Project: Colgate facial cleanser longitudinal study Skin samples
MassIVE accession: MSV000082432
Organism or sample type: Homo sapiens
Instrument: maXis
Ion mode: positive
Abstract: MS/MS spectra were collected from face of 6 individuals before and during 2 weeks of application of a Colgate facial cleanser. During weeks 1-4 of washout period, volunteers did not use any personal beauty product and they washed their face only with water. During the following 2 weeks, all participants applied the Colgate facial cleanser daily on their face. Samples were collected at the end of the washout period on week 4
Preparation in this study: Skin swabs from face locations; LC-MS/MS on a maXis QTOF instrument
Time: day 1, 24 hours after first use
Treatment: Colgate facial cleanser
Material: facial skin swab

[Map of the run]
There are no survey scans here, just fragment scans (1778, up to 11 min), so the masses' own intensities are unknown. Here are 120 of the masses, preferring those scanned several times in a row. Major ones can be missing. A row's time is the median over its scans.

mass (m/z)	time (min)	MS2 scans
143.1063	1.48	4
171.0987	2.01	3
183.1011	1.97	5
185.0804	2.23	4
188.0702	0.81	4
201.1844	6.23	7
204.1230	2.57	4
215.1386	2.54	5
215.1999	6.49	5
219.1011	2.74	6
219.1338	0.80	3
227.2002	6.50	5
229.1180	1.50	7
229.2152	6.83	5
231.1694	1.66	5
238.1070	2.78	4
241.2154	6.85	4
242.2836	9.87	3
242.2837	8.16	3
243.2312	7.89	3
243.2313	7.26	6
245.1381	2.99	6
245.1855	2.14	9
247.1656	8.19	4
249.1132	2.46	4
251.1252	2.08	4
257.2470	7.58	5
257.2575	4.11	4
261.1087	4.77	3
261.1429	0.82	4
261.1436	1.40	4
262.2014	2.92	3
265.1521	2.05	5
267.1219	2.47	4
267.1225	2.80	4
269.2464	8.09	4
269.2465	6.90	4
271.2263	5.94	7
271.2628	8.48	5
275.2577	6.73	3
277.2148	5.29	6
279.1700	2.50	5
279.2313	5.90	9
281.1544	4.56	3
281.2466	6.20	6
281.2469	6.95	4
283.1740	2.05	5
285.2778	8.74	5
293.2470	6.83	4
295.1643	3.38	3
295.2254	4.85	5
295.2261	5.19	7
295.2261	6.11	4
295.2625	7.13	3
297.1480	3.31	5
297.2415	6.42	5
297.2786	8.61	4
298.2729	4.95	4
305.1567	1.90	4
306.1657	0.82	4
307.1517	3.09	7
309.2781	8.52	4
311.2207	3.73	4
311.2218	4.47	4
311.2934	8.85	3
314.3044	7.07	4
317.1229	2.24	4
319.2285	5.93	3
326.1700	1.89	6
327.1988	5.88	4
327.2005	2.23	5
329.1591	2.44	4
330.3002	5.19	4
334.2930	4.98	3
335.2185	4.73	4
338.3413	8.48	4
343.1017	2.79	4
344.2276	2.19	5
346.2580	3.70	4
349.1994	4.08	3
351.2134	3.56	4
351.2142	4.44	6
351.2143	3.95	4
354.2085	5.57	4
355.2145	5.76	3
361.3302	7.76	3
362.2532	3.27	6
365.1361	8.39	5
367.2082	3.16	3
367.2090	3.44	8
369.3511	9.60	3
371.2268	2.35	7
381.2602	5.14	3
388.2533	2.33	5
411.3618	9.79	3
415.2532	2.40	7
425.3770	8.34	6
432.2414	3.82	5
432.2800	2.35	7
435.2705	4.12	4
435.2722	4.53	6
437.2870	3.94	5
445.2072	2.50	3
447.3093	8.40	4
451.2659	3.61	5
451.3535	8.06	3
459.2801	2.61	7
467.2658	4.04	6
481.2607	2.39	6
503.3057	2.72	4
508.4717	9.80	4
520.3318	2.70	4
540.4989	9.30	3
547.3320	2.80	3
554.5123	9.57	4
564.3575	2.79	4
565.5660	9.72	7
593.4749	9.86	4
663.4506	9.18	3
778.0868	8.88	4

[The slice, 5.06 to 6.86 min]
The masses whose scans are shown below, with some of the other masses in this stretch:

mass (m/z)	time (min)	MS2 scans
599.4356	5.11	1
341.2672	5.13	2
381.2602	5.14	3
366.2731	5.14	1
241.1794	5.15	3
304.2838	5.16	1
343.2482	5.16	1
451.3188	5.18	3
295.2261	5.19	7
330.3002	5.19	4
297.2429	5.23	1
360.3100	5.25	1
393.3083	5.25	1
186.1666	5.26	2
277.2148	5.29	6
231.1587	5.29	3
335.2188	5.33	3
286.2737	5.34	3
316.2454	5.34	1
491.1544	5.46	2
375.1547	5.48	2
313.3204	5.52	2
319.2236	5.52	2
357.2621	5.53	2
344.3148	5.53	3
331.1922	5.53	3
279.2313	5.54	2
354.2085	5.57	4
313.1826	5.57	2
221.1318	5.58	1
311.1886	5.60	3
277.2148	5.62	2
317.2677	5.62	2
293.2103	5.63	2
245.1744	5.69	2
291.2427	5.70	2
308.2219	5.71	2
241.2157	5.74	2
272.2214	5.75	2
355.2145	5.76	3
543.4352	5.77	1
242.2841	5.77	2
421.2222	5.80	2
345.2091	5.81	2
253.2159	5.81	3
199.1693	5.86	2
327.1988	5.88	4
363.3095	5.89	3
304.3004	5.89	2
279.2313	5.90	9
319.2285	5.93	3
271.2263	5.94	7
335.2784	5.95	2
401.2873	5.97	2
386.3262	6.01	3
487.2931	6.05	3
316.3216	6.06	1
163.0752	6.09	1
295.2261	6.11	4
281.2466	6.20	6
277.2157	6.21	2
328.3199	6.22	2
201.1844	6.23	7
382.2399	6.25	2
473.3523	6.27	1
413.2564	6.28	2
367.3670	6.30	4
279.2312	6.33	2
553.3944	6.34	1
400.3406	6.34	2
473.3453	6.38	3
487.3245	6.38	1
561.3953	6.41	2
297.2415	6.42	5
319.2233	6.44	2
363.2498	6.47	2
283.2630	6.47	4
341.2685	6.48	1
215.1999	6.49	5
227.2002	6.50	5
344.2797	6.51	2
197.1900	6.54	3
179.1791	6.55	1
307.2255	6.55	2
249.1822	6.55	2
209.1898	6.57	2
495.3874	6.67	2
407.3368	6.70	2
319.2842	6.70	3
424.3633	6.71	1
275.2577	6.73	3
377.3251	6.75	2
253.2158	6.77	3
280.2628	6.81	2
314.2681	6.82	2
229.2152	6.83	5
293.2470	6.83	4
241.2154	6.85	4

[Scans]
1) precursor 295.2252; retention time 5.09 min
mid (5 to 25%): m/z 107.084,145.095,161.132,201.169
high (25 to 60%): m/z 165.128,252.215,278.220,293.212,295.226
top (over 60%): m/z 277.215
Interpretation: Tentative composition C18H31O3+.

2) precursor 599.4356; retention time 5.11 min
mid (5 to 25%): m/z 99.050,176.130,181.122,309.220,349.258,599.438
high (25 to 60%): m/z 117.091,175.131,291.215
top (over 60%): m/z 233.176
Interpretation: Tentative composition C30H63O11+.

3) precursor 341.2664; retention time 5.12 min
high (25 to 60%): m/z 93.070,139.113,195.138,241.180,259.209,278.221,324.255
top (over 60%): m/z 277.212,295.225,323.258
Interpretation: Tentative composition C20H37O4+. Some main peaks are unassigned, so the spectrum may be mixed.

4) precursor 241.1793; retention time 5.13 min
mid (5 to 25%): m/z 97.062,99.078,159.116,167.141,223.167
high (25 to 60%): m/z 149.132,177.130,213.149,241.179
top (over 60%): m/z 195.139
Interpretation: C14H25O3+; most likely C14H24O3 as [M+H]+. No structure assigned.
Assigned peaks:
149.132 C11H17+ (loss of C3H8O3)
159.116 C12H15+
167.141 C11H19O+ (loss of C3H6O2)
195.139 C12H19O2+ (loss of C2H6O)
213.149 C12H21O3+ (loss of C2H4)
223.167 C14H23O2+ (loss of H2O)
241.179 C14H25O3+ precursor

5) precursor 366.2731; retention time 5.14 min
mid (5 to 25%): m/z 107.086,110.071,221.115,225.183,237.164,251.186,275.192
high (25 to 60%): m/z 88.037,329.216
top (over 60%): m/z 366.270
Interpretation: Low-mass fragments fit 107.086 C8H11+. No formula scored well. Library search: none.

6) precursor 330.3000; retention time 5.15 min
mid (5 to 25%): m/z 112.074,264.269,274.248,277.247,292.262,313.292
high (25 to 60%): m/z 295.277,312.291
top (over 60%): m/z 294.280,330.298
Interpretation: C19H40NO3+; most likely C19H39NO3 as [M+H]+. No structure assigned.
Assigned peaks:
264.269 C18H34N+
294.280 C19H36NO+ (loss of 2 H2O)
312.291 C19H38NO2+ (loss of H2O)
330.298 C19H40NO3+ precursor

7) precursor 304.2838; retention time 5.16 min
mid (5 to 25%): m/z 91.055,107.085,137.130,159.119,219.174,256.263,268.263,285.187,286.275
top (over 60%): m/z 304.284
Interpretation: The ion is C17H38NO3+.
Assigned peaks:
91.055 C7H7+
107.085 C8H11+
256.263 C16H34NO+ (loss of CH4O2)
268.263 C17H34NO+ (loss of 2 H2O)
286.275 C17H36NO2+ (loss of H2O)
304.284 C17H38NO3+ precursor

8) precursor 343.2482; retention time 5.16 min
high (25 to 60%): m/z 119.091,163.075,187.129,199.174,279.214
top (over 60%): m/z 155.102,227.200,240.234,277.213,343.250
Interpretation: Tentative composition C19H35O5+. A better scan would help confirm this. Some main peaks are unassigned, so the spectrum may be mixed.

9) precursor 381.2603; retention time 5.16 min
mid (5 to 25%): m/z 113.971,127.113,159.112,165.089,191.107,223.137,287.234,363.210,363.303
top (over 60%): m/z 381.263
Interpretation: Tentative composition C22H37O5+. A better scan would help confirm this.

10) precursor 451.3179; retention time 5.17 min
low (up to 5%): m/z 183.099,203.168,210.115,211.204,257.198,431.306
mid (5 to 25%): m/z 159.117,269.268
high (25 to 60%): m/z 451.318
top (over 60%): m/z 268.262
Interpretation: [M+H]+ of C22H46N2O5S; a weak lead is CCCCCCCCCCCCCC(=O)NCCC[N+](C)(C)CC(O)CS(=O)(=O)[O-] or something close to it. A better scan would help confirm this.
Assigned peaks:
159.117 C12H15+
211.204 C14H27O+
268.262 C17H34NO+
451.318 C22H47N2O5S+ precursor

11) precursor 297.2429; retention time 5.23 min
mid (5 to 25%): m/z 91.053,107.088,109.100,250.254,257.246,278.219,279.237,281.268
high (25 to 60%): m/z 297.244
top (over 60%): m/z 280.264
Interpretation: The ion is C18H33O3+. A better scan would help confirm this. Some main peaks are unassigned, so the spectrum may be mixed.

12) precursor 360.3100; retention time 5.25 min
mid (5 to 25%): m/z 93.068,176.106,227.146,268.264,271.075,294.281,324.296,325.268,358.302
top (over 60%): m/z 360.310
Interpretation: Tentative composition C20H42NO4+. A better scan would help confirm this.

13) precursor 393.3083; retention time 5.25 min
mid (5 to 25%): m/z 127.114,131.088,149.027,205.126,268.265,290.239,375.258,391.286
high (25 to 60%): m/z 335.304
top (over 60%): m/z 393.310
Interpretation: Tentative composition C21H42N2NaO3+. A better scan would help confirm this.

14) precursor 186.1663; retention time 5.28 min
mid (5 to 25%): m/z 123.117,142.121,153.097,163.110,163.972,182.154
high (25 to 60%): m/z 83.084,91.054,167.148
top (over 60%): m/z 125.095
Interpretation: No formula scored well. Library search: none.

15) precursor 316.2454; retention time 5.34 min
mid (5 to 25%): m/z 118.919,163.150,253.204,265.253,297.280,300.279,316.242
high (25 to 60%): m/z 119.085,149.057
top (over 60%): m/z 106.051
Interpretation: Tentative composition C17H34NO4+. A better scan would help confirm this. Some main peaks are unassigned, so the spectrum may be mixed.

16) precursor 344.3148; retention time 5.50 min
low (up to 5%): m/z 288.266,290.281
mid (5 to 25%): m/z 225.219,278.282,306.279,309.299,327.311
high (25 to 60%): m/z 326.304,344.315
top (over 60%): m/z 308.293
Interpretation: C20H42NO3+; most likely C20H41NO3 as [M+H]+. No structure assigned.
Assigned peaks:
225.219 C15H29O+
278.282 C19H36N+
308.293 C20H38NO+ (loss of 2 H2O)
326.304 C20H40NO2+ (loss of H2O)
344.315 C20H42NO3+ precursor

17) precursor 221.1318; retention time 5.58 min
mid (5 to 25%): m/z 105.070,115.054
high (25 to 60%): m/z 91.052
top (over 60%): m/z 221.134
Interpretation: Tentative composition C17H17+.

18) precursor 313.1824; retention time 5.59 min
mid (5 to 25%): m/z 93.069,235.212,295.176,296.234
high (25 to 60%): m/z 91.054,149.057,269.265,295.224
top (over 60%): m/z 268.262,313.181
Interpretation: Low-mass fragments fit 93.069 C7H9+, 91.054 C7H7+. No formula scored well. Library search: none.

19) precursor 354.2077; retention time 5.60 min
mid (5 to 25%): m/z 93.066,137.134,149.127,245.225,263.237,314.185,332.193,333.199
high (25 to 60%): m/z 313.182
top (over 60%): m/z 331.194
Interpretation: Low-mass fragments fit 149.127 C6H17N2O2+, 137.134 C10H17+. No formula scored well. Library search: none.

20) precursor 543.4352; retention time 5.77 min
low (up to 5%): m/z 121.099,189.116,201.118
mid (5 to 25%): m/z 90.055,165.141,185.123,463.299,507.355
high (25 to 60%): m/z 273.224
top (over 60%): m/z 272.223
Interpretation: Tentative composition C30H59N2O6+.
Assigned peaks:
90.055 C3H8NO2+
272.223 C15H30NO3+

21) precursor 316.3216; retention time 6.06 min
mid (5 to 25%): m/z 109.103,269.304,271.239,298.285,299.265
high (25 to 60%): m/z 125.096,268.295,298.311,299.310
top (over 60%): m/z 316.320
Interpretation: Tentative composition C19H42NO2+.

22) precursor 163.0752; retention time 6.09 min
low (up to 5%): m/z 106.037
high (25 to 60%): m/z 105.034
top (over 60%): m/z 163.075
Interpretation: The ion is C10H11O2+. Possibly formed in the source.
Assigned peaks:
105.034 C7H5O+ (loss of C3H6O)
163.075 C10H11O2+ precursor

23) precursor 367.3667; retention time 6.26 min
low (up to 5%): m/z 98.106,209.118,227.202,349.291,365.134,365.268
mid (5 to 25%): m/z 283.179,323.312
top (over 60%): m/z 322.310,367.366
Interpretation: C23H47N2O+; most likely C23H46N2O as [M+H]+. No structure assigned. Class: Fatty Acyls.
Ranked candidates for C23H46N2O [M+H]+:
N-[3-(dimethylamino)propyl]octadec-9-enamide, CCCCCCCCC=CCCCCCCCC(=O)NCCCN(C)C: 0.20
other: 0.80
Assigned peaks:
322.310 C21H40NO+ (loss of C2H7N)
367.366 C23H47N2O+ precursor

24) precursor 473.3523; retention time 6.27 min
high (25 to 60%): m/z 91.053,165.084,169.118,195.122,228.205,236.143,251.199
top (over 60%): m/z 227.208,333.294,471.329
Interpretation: No formula scored well. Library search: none.

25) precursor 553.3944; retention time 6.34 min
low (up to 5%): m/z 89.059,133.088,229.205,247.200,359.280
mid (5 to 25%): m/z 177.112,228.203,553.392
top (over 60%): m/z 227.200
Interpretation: C28H57O10+; most likely C28H56O10 as [M+H]+. No structure assigned. A better scan would help confirm this.
Ranked candidates for C28H56O10 [M+H]+:
CCCCCCCCCCCC(=O)OCCOCCOCCOCCOCCOCCOCCOCCO: 0.24
other: 0.76
Assigned peaks:
177.112 C8H17O4+
227.200 C14H27O2+
359.280 C20H39O5+
553.392 C28H57O10+ precursor

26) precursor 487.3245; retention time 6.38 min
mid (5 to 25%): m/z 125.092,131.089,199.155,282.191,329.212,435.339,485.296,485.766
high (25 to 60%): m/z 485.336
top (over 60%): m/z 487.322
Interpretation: Tentative composition C24H48NaO8+. This ion alone may not settle the call.

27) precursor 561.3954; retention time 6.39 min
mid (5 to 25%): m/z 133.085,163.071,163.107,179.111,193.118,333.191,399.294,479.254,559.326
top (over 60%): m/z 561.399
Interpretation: The ion is C28H58NaO9+. This ion alone may not settle the call.

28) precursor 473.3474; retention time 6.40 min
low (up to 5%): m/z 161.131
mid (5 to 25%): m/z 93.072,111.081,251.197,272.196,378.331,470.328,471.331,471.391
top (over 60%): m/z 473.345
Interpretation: Tentative composition C26H49O7+. A better scan would help confirm this.

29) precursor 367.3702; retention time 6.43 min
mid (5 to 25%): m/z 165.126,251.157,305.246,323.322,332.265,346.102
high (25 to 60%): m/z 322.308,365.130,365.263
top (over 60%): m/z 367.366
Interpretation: Tentative composition C23H47N2O+. A better scan would help confirm this.

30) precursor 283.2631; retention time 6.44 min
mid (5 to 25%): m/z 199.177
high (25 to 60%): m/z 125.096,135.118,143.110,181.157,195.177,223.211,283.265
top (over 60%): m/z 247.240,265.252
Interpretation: The ion is C18H35O2+. Some main peaks are unassigned, so the spectrum may be mixed.

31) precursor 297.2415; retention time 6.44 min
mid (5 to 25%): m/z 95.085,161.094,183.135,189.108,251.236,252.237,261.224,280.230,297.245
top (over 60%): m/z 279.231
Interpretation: C18H33O3+; most likely C18H32O3 as [M+H]+. No structure assigned.
Assigned peaks:
95.085 C7H11+
251.236 C17H31O+ (loss of CH2O2)
279.231 C18H31O2+ (loss of H2O)
297.245 C18H33O3+ precursor

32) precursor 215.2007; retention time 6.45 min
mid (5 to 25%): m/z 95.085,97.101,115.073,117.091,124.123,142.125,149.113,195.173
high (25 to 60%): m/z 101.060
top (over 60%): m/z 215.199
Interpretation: C13H27O2+; most likely C13H26O2 as [M+H]+. No structure assigned.
Ranked candidates for C13H26O2 [M+H]+:
Methyl laurate, CCCCCCCCCCCC(=O)OC: 0.07
CCC(C)CCCCCCC(C)C(=O)O (in silico): 0.03
other: 0.90
Assigned peaks:
95.085 C7H11+
97.101 C7H13+
101.060 C5H9O2+
117.091 C6H13O2+ (loss of C7H14)
215.199 C13H27O2+ precursor

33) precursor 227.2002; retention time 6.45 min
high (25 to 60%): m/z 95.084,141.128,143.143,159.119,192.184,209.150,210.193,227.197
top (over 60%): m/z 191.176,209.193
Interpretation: Low-mass fragments fit 141.128 C9H17O+. No formula scored well. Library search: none.

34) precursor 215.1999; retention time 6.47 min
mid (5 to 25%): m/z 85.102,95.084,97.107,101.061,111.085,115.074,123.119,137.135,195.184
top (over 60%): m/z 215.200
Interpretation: Tentative composition C13H27O2+.

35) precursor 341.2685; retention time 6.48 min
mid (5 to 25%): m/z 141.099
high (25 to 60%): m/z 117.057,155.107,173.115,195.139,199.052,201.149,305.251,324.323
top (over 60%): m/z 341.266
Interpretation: Tentative composition C20H37O4+. Some main peaks are unassigned, so the spectrum may be mixed.

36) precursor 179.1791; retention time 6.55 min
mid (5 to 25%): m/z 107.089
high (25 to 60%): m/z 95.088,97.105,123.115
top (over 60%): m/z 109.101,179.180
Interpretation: The ion is C13H23+.

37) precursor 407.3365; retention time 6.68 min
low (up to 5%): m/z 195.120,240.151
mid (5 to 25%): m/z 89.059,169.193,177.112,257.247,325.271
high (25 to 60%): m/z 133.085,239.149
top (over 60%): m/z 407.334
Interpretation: Tentative: Laureth-5 (C22H46O6, [M+H]+), CCCCCCCCCCCCOCCOCCOCCOCCOCCO, or a close isomer. The spectrum does not place double bonds or branches.
Assigned peaks:
239.149 C10H23O6+
407.334 C22H47O6+ precursor

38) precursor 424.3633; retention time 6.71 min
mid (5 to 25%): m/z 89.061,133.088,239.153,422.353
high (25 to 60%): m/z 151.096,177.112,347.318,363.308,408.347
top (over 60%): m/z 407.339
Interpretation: Comes out with scan 37, and the two masses fit one molecule, C22H46O6, as [M+H]+ there and [M+NH4]+ here. So this ion is probably C22H50NO6+.
Assigned peaks:
151.096 C6H15O4+
347.318 C20H43O4+ (loss of C2H7NO2)
363.308 C20H43O5+ (loss of C2H7NO)
407.339 C22H47O6+ (loss of NH3)

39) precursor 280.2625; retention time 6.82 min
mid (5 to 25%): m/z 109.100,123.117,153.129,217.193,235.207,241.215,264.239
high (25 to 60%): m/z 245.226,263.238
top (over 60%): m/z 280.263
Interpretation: Tentatively the lipid FA 18:2 amide (C18H33NO, [M+H]+).
Assigned peaks:
109.100 C8H13+
123.117 C9H15+
217.193 C16H25+
235.207 C16H27O+ (loss of C2H7N)
245.226 C18H29+ (loss of H2O + NH3)
263.238 C18H31O+ (loss of NH3)
280.263 C18H34NO+ precursor

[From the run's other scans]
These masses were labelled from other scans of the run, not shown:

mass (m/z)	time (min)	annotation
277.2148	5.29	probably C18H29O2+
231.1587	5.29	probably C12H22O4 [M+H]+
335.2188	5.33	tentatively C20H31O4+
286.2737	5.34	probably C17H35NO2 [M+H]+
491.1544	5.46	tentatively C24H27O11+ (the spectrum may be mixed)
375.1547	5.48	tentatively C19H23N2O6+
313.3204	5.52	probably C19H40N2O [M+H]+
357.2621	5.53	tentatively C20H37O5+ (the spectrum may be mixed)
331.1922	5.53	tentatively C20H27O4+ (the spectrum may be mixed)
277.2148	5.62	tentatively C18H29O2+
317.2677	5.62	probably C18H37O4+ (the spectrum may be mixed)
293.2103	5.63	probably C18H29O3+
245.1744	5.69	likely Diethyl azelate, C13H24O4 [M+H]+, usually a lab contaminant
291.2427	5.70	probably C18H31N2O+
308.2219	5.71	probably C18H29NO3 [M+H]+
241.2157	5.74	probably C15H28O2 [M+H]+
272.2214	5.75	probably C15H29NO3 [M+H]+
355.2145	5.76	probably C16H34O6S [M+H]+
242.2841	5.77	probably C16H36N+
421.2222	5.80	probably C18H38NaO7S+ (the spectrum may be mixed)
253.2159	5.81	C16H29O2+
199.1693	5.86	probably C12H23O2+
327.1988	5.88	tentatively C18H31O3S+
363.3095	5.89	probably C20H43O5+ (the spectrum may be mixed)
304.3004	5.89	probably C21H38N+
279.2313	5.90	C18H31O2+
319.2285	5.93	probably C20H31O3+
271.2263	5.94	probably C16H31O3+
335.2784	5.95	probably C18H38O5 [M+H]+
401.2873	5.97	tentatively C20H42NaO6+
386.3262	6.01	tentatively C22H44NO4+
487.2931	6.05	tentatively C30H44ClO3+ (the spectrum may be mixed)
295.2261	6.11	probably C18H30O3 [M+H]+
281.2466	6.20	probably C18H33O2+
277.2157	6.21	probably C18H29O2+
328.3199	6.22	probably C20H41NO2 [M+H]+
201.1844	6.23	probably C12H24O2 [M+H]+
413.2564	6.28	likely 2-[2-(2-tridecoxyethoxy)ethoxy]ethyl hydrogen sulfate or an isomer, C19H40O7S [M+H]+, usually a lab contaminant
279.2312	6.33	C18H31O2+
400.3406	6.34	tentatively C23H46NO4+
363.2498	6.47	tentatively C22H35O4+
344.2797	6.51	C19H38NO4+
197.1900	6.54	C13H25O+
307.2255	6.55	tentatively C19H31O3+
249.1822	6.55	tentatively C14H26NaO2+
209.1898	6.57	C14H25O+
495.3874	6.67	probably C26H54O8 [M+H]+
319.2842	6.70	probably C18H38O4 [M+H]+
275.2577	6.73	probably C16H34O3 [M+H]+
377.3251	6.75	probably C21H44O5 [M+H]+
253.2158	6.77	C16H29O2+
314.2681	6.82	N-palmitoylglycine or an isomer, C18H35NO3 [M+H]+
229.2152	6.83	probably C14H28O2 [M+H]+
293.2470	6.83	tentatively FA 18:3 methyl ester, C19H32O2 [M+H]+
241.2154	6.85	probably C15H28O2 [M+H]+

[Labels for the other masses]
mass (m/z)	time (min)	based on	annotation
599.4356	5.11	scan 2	tentatively C30H63O11+
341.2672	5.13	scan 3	tentatively C20H37O4+ (the spectrum may be mixed)
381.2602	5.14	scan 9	tentatively C22H37O5+
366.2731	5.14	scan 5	no label
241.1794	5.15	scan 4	probably C14H24O3 [M+H]+
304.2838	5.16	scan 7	C17H38NO3+
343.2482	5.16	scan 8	tentatively C19H35O5+ (the spectrum may be mixed)
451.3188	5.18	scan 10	tentatively CCCCCCCCCCCCCC(=O)NCCC[N+](C)(C)CC(O)CS(=O)(=O)[O-] or an isomer, C22H46N2O5S [M+H]+, usually a lab contaminant
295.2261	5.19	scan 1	tentatively C18H31O3+
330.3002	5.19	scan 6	probably C19H39NO3 [M+H]+
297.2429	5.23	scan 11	probably C18H33O3+ (the spectrum may be mixed)
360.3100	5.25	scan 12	tentatively C20H42NO4+
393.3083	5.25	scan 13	tentatively C21H42N2NaO3+
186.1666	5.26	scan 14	no label
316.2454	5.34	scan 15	tentatively C17H34NO4+ (the spectrum may be mixed)
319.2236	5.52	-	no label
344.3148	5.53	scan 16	probably C20H41NO3 [M+H]+
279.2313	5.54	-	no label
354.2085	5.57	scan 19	no label
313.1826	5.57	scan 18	no label
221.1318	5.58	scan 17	tentatively C17H17+
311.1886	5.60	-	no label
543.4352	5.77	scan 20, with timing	probably [2M+H]+ of the molecule that gives 272.2214 (C15H29NO3)
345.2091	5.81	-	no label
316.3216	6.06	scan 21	tentatively C19H42NO2+
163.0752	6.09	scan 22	C10H11O2+
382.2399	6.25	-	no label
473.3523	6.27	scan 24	no label
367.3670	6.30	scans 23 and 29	probably C23H46N2O [M+H]+
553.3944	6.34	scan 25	probably C28H56O10 [M+H]+
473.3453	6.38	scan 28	tentatively C26H49O7+
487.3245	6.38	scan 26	tentatively C24H48NaO8+
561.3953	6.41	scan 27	probably C28H58NaO9+
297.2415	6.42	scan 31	probably C18H32O3 [M+H]+
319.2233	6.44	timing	probably [M+Na]+ of the molecule that gives 297.2415 (C18H32O3)
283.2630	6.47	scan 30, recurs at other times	probably C18H35O2+ (the spectrum may be mixed) (perhaps background, or a peak's tail)
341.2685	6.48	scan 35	tentatively C20H37O4+ (the spectrum may be mixed)
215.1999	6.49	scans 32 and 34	probably C13H26O2 [M+H]+
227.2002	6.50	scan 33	no label
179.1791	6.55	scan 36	probably C13H23+
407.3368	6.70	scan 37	tentatively Laureth-5 or an isomer, C22H46O6 [M+H]+, usually a lab contaminant
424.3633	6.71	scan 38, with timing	probably [M+NH4]+ of the molecule that gives 407.3368 (tentatively Laureth-5 or an isomer), usually a lab contaminant
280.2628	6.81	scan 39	tentatively FA 18:2 amide, C18H33NO [M+H]+

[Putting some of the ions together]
- At 5.75 min, 2 masses probably come from one molecule, C15H29NO3: 272.2214 [M+H]+ and 543.4352 [2M+H]+.
- At 6.42 min, 2 masses probably come from one molecule, C18H32O3: 297.2415 [M+H]+ and 319.2233 [M+Na]+.
- At 6.70 min, 2 masses probably come from one molecule, tentatively Laureth-5 or an isomer (C22H46O6), usually a lab contaminant: 407.3368 [M+H]+ and 424.3633 [M+NH4]+.